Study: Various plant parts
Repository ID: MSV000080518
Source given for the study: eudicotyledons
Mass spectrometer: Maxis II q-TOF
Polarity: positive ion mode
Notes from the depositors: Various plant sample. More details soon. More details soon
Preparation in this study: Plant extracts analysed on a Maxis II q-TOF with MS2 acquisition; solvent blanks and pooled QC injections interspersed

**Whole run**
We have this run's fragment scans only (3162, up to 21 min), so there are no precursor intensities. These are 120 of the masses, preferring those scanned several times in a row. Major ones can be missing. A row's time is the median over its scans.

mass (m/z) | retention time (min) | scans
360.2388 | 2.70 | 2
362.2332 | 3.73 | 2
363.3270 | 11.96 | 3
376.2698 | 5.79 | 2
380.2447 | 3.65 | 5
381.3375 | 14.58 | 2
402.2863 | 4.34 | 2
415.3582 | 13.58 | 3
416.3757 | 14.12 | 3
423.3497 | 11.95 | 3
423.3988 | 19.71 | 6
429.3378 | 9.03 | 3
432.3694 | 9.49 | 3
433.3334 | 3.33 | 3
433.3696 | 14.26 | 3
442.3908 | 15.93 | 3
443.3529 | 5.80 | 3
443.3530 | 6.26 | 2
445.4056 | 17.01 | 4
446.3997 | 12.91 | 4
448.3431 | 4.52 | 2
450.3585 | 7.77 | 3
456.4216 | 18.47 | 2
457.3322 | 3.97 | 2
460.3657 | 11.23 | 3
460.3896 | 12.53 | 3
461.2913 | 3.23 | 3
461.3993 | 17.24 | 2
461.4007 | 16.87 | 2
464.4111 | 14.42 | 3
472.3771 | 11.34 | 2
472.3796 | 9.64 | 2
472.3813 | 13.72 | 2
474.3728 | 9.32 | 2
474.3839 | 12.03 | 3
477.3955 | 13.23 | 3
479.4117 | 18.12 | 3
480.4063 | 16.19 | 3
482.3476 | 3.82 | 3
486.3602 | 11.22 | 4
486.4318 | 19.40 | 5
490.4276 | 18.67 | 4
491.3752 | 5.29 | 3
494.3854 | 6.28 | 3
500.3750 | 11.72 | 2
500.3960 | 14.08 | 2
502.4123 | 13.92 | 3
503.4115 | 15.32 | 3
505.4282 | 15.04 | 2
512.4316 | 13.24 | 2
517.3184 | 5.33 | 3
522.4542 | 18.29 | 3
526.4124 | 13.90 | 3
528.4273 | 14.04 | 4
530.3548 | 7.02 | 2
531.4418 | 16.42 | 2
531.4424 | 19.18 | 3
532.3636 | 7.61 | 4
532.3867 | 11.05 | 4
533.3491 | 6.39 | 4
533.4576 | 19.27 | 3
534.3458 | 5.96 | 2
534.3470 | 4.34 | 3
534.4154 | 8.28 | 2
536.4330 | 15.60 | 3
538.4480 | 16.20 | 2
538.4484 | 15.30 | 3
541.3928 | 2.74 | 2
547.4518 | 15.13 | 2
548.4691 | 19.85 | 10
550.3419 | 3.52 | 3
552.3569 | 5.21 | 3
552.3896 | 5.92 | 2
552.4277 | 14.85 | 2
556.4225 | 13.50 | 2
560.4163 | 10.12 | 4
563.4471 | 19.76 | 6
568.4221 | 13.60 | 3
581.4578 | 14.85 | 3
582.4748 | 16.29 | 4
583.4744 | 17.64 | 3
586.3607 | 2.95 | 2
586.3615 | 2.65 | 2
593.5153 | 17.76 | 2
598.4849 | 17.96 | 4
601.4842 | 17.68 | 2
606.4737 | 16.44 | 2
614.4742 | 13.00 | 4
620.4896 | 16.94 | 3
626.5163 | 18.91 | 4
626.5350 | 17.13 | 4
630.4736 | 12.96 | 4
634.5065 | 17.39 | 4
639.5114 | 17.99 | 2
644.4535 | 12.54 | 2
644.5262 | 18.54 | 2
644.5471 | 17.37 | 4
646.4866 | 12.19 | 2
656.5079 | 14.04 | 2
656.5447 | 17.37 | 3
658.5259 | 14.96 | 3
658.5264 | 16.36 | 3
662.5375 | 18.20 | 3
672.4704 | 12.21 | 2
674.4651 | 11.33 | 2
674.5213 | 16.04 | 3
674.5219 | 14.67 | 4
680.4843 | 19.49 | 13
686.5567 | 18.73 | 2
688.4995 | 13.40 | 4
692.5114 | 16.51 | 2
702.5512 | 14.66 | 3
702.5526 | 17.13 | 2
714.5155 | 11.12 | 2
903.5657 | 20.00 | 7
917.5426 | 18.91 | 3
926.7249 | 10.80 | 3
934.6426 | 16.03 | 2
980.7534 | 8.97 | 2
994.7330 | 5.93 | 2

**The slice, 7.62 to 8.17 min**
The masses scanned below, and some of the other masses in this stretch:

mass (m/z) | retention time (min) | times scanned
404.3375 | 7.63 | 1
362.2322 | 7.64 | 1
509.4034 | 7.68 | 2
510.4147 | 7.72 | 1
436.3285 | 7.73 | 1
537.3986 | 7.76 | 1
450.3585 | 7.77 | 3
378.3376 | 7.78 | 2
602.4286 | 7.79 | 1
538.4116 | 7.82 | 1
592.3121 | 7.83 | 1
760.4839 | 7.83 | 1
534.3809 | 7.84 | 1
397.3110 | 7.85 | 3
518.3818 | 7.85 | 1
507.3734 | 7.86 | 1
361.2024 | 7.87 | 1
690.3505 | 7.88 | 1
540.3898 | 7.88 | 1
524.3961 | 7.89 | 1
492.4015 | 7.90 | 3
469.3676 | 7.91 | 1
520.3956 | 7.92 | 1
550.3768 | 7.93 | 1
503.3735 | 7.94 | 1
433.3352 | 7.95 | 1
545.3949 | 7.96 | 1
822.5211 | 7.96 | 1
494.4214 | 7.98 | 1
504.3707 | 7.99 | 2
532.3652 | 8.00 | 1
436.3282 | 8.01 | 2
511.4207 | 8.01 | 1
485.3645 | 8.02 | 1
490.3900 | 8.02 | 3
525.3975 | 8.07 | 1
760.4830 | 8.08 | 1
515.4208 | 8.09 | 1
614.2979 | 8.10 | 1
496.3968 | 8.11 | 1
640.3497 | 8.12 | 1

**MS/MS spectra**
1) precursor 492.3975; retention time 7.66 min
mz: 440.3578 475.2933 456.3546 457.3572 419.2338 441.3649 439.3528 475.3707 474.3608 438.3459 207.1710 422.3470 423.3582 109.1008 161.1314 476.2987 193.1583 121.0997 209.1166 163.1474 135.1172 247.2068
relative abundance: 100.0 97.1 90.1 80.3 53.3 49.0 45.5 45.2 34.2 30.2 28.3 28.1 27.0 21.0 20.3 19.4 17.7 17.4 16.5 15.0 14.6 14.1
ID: Precursor loses NH3 to 475.3707.

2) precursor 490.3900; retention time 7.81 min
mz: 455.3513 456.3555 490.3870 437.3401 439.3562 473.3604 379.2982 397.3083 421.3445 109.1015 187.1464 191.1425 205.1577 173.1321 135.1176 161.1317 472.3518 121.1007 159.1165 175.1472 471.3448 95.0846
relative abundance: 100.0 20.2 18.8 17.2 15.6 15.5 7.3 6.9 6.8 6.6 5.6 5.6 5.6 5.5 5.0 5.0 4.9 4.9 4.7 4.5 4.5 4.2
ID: C30H52NO4+; most likely C30H48O4 as [M+NH4]+. No structure assigned. A better scan would help confirm this. Estimated probability 0.88.
Peak formulas, by exact mass:
- 109.1015 C8H13+
- 173.1321 C13H17+
- 191.1425 C13H19O+
- 455.3513 C30H47O3+
- 490.3870 C30H52NO4+ precursor

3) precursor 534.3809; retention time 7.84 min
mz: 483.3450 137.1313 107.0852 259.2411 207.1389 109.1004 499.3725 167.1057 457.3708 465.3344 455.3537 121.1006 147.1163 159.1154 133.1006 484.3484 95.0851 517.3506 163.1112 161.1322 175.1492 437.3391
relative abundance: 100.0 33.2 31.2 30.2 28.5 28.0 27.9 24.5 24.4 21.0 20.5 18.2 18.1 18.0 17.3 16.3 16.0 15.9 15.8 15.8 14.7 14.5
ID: Not annotated.

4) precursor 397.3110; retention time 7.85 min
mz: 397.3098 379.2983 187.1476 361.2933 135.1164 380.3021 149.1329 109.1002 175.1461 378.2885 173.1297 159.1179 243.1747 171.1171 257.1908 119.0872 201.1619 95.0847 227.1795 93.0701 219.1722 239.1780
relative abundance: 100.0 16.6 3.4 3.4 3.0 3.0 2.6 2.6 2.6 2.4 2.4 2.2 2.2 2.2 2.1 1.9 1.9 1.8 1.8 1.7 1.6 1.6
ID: Ion formula C27H41O2+; adduct and structure open. A better scan would help confirm this.

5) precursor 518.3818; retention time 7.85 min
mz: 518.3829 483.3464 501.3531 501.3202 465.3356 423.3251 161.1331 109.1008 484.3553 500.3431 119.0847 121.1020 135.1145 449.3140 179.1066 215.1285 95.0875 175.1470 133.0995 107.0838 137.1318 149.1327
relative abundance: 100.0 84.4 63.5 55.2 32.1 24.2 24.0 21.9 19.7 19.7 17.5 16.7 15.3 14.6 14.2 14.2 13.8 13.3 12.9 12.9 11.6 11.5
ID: Precursor loses H2O + NH3 to 483.3464.

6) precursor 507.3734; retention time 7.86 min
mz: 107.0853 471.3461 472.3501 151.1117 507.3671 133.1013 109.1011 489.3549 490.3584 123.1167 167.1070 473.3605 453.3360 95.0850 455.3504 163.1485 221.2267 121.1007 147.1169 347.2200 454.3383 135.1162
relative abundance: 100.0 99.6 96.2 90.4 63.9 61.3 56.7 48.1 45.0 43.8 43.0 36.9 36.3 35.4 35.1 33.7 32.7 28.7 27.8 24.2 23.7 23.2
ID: By mass alone: 109.1011 C8H13+, 107.0853 C8H11+.

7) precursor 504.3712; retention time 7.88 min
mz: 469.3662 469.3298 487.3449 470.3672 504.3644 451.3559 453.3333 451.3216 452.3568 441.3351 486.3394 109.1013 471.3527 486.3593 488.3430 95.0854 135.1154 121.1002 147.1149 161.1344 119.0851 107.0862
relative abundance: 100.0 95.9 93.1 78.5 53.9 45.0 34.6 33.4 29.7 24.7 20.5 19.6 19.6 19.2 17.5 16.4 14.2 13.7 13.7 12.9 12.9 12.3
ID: Precursor loses NH3 to 487.3449, H2O to 486.3593. By mass alone: 109.1013 C8H13+, 107.0862 C8H11+, 95.0854 C7H11+.

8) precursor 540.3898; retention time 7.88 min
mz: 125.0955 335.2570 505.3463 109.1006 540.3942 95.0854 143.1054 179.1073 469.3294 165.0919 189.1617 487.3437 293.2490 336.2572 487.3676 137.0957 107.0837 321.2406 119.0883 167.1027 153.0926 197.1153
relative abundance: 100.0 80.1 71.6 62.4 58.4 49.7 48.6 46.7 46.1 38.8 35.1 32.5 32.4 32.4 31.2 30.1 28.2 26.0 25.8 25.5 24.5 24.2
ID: Best ion formula, uncertain: C30H54NO7+. Another ion of the same compound would help confirm this.

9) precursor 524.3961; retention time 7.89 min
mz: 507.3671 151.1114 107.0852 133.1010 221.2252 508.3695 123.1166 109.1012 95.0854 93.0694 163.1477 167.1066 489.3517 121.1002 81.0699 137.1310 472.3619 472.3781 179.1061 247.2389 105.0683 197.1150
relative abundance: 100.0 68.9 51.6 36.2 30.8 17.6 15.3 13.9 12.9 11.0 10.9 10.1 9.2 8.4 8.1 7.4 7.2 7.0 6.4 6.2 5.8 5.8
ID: Best ion formula, uncertain: C30H54NO6+. Estimated probability 0.82.
Peak formulas, by exact mass:
- 81.0699 C6H9+
- 93.0694 C7H9+
- 95.0854 C7H11+
- 107.0852 C8H11+
- 109.1012 C8H13+
- 151.1114 C10H15O+
- 167.1066 C10H15O2+
- 472.3619 C26H50NO6+
- 507.3671 C30H51O6+

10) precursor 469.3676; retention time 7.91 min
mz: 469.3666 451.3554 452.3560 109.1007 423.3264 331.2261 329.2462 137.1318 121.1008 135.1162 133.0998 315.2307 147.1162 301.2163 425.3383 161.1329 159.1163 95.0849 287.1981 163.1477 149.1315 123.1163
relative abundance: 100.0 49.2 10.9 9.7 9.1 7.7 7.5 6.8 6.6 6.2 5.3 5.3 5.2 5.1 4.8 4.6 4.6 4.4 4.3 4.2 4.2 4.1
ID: Precursor loses C2H6O to 423.3264.

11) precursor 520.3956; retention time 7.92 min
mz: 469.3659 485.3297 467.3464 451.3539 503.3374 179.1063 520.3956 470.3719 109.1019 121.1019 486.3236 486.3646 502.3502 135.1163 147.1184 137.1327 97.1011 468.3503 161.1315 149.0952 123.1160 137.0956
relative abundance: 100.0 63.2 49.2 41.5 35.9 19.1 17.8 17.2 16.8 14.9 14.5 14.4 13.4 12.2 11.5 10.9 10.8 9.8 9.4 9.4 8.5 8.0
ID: By mass alone: 137.1327 C10H17+, 109.1019 C8H13+, 97.1011 C7H13+.

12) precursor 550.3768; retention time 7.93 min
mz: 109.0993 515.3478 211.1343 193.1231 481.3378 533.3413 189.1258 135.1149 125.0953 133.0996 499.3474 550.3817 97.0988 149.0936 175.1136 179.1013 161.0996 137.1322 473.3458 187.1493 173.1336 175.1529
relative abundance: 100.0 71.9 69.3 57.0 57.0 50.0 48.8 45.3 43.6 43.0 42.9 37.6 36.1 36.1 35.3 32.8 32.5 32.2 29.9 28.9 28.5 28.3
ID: By mass alone: 173.1336 C13H17+.

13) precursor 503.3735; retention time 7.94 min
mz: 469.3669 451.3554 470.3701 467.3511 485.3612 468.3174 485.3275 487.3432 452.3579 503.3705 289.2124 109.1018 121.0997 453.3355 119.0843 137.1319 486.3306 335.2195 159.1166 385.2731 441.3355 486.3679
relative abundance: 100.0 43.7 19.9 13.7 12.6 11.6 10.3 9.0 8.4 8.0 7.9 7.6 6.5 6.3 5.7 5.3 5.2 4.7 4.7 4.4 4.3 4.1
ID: Best ion formula, uncertain: C31H51O5+.

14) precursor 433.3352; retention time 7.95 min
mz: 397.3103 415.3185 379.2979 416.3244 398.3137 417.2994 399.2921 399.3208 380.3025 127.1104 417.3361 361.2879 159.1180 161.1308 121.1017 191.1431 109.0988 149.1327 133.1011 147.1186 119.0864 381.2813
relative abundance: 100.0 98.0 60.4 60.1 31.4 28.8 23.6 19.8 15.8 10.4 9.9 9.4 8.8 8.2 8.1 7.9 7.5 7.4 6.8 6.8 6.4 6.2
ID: Best ion formula, uncertain: C27H45O4+. A better scan would help confirm this.

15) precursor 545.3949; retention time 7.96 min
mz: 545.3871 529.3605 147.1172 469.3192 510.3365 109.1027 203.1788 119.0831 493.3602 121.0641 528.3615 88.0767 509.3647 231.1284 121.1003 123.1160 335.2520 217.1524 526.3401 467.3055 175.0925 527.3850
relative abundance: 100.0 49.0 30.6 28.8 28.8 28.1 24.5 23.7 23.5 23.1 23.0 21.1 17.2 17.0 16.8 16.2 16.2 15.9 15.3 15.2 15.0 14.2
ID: Precursor loses H2O to 527.3850. By mass alone: 109.1027 C8H13+, 88.0767 C4H10NO+.

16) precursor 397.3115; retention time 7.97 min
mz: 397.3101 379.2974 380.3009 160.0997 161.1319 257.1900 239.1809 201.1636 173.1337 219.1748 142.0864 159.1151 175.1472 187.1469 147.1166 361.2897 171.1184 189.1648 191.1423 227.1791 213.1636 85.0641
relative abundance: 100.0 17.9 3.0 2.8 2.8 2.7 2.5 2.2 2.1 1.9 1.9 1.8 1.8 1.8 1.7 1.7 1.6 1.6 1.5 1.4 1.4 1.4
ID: Ion formula C27H41O2+; adduct and structure open. A better scan would help confirm this.

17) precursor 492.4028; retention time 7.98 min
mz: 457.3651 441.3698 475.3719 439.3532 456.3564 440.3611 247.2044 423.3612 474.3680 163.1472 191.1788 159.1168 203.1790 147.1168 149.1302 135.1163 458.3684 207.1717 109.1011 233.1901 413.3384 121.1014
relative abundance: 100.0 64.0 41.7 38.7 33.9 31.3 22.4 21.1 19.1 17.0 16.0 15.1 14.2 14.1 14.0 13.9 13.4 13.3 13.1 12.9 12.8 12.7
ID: Best ion formula, uncertain: C30H54NO4+. A better scan would help confirm this.

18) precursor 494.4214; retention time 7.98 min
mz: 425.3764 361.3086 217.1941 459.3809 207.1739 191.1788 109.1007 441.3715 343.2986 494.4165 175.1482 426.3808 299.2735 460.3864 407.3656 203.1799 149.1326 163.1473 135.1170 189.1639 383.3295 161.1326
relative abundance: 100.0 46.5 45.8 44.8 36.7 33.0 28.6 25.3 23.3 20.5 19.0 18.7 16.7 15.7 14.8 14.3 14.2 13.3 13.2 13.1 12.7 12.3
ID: No annotation.

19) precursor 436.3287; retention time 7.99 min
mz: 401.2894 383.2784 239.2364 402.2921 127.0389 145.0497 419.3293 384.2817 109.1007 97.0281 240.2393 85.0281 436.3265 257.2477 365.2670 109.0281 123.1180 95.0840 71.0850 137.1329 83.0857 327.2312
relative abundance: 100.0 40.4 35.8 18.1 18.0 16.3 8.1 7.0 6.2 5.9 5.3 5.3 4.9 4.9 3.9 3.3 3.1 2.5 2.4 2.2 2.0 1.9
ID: C22H46NO7+; most likely C22H42O7 as [M+NH4]+. No structure assigned. Estimated probability 0.98.
Structure candidates for C22H42O7 [M+NH4]+, most likely first:
- CCCCCCCCCCCCCCCC(=O)OCC1OC(O)C(O)C(O)C1O 0.14
- other 0.86
Peak formulas, by exact mass:
- 85.0281 C4H5O2+
- 97.0281 C5H5O2+
- 109.1007 C8H13+
- 127.0389 C6H7O3+
- 145.0497 C6H9O4+
- 239.2364 C16H31O+
- 257.2477 C16H33O2+
- 383.2784 C22H39O5+
- 401.2894 C22H41O6+
- 436.3265 C22H46NO7+ precursor

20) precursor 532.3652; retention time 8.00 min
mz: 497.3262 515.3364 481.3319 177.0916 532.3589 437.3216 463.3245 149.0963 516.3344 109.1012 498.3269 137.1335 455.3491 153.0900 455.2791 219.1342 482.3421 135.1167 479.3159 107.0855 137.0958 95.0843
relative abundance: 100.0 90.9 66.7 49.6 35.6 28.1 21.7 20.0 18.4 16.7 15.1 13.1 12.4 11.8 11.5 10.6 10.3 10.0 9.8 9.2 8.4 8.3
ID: Best ion formula, uncertain: C31H50NO6+. Estimated probability 0.78.
Peak formulas, by exact mass:
- 107.0855 C8H11+
- 109.1012 C8H13+
- 137.0958 C9H13O+
- 137.1335 C10H17+
- 149.0963 C10H13O+
- 177.0916 C11H13O2+
- 455.2791 C28H39O5+
- 479.3159 C31H43O4+
- 497.3262 C31H45O5+
- 515.3364 C31H47O6+
- 516.3344 C30H46NO6+

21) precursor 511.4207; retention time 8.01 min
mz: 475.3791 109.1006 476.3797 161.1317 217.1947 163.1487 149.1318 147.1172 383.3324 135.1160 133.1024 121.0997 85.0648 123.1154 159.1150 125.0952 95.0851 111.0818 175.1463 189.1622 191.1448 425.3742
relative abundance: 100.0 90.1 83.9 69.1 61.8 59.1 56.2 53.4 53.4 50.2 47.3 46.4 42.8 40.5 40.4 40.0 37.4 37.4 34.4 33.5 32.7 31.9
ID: By mass alone: 111.0818 C7H11O+.

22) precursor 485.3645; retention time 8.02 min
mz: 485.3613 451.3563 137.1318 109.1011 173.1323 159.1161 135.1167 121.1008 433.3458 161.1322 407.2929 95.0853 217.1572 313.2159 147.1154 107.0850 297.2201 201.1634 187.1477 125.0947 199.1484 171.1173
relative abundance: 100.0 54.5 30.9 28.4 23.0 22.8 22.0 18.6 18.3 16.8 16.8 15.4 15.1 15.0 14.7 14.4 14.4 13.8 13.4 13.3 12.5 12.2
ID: Ion formula C31H49O4+; adduct and structure open. Estimated probability 0.97.
Peak formulas, by exact mass:
- 95.0853 C7H11+
- 107.0850 C8H11+
- 109.1011 C8H13+
- 171.1173 C13H15+
- 173.1323 C13H17+
- 187.1477 C14H19+
- 199.1484 C15H19+
- 201.1634 C15H21+
- 313.2159 C21H29O2+
- 485.3613 C31H49O4+ precursor

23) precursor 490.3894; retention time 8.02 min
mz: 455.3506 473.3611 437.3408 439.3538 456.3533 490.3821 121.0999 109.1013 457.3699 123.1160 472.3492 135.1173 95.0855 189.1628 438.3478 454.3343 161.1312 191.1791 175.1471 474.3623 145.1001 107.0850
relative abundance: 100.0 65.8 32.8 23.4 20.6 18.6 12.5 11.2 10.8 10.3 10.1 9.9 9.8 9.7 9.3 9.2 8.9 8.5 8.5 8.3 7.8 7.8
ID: Ion formula C30H52NO4+; adduct and structure open. A better scan would help confirm this.

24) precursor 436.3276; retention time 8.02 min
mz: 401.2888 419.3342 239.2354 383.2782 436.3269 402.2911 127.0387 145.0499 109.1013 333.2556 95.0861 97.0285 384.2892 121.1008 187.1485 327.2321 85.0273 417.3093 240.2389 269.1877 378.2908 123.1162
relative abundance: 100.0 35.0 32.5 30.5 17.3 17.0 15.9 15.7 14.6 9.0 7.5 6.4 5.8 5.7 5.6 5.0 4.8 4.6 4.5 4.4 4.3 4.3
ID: C22H46NO7+; most likely C22H42O7 as [M+NH4]+. No structure assigned. Estimated probability 0.94.
Structure candidates for C22H42O7 [M+NH4]+, most likely first:
- CCCCCCCCCCCCCCCC(=O)OCC1OC(O)C(O)C(O)C1O 0.14
- other 0.86
Peak formulas, by exact mass:
- 95.0861 C7H11+
- 97.0285 C5H5O2+
- 109.1013 C8H13+
- 127.0387 C6H7O3+
- 145.0499 C6H9O4+
- 187.1485 C14H19+
- 383.2782 C22H39O5+
- 401.2888 C22H41O6+
- 436.3269 C22H46NO7+ precursor

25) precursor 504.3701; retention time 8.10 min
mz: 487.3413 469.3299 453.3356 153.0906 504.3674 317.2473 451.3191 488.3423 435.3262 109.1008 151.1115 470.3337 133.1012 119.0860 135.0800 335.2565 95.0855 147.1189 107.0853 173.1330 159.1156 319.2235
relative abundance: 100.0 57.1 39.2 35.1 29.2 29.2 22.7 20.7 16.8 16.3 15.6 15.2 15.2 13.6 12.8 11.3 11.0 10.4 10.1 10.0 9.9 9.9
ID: Ion formula C30H50NO5+; adduct and structure open. Estimated probability 1.00.
Peak formulas, by exact mass:
- 95.0855 C7H11+
- 107.0853 C8H11+
- 109.1008 C8H13+
- 119.0860 C9H11+
- 135.0800 C9H11O+
- 151.1115 C10H15O+
- 153.0906 C9H13O2+
- 173.1330 C13H17+
- 317.2473 C21H33O2+
- 469.3299 C30H45O4+
- 487.3413 C30H47O5+
- 504.3674 C30H50NO5+ precursor

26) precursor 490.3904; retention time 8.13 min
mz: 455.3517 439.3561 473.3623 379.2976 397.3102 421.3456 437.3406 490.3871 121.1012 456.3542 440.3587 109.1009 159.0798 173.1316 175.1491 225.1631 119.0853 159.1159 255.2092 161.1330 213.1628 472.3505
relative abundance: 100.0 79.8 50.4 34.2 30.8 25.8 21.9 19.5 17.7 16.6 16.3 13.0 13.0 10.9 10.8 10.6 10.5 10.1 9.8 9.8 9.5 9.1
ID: C30H52NO4+; most likely C30H48O4 as [M+NH4]+. No structure assigned. Estimated probability 0.91.
Peak formulas, by exact mass:
- 109.1009 C8H13+
- 119.0853 C9H11+
- 397.3102 C27H41O2+
- 437.3406 C30H45O2+
- 455.3517 C30H47O3+
- 473.3623 C30H49O4+
- 490.3871 C30H52NO4+ precursor

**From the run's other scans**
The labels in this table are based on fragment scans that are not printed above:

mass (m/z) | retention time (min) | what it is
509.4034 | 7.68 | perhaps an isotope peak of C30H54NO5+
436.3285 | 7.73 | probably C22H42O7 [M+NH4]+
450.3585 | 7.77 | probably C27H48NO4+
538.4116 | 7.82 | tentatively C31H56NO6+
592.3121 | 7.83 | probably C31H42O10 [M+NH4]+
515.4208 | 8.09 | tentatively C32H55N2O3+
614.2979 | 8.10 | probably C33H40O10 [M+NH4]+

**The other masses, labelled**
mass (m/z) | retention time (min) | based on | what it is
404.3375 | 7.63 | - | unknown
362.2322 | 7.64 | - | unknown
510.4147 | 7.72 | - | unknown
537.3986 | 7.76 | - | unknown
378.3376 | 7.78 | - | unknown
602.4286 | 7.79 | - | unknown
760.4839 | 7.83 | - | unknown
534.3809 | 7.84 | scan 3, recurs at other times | unknown (perhaps background, or a peak's tail)
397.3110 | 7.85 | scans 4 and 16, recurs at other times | probably C27H41O2+ (perhaps background, or a peak's tail)
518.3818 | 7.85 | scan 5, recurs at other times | unknown (perhaps background, or a peak's tail)
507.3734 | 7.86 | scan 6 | unknown
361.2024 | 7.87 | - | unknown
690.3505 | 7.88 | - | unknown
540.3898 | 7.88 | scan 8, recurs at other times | tentatively C30H54NO7+ (perhaps background, or a peak's tail)
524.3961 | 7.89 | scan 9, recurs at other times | tentatively C30H54NO6+ (perhaps background, or a peak's tail)
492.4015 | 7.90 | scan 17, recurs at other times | tentatively C30H54NO4+ (perhaps background, or a peak's tail)
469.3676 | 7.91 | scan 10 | unknown
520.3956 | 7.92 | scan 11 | unknown
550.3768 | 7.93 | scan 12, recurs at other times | unknown (perhaps background, or a peak's tail)
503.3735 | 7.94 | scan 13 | tentatively C31H51O5+
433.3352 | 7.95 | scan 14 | tentatively C27H45O4+
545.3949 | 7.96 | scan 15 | unknown
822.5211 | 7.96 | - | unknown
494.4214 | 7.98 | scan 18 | unknown
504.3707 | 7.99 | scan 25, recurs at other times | C30H50NO5+ (perhaps background, or a peak's tail)
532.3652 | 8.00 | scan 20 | tentatively C31H50NO6+
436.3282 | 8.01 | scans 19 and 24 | probably C22H42O7 [M+NH4]+
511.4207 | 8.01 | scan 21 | unknown
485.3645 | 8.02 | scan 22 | C31H49O4+
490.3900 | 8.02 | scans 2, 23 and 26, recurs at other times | probably C30H48O4 [M+NH4]+ (perhaps background, or a peak's tail)
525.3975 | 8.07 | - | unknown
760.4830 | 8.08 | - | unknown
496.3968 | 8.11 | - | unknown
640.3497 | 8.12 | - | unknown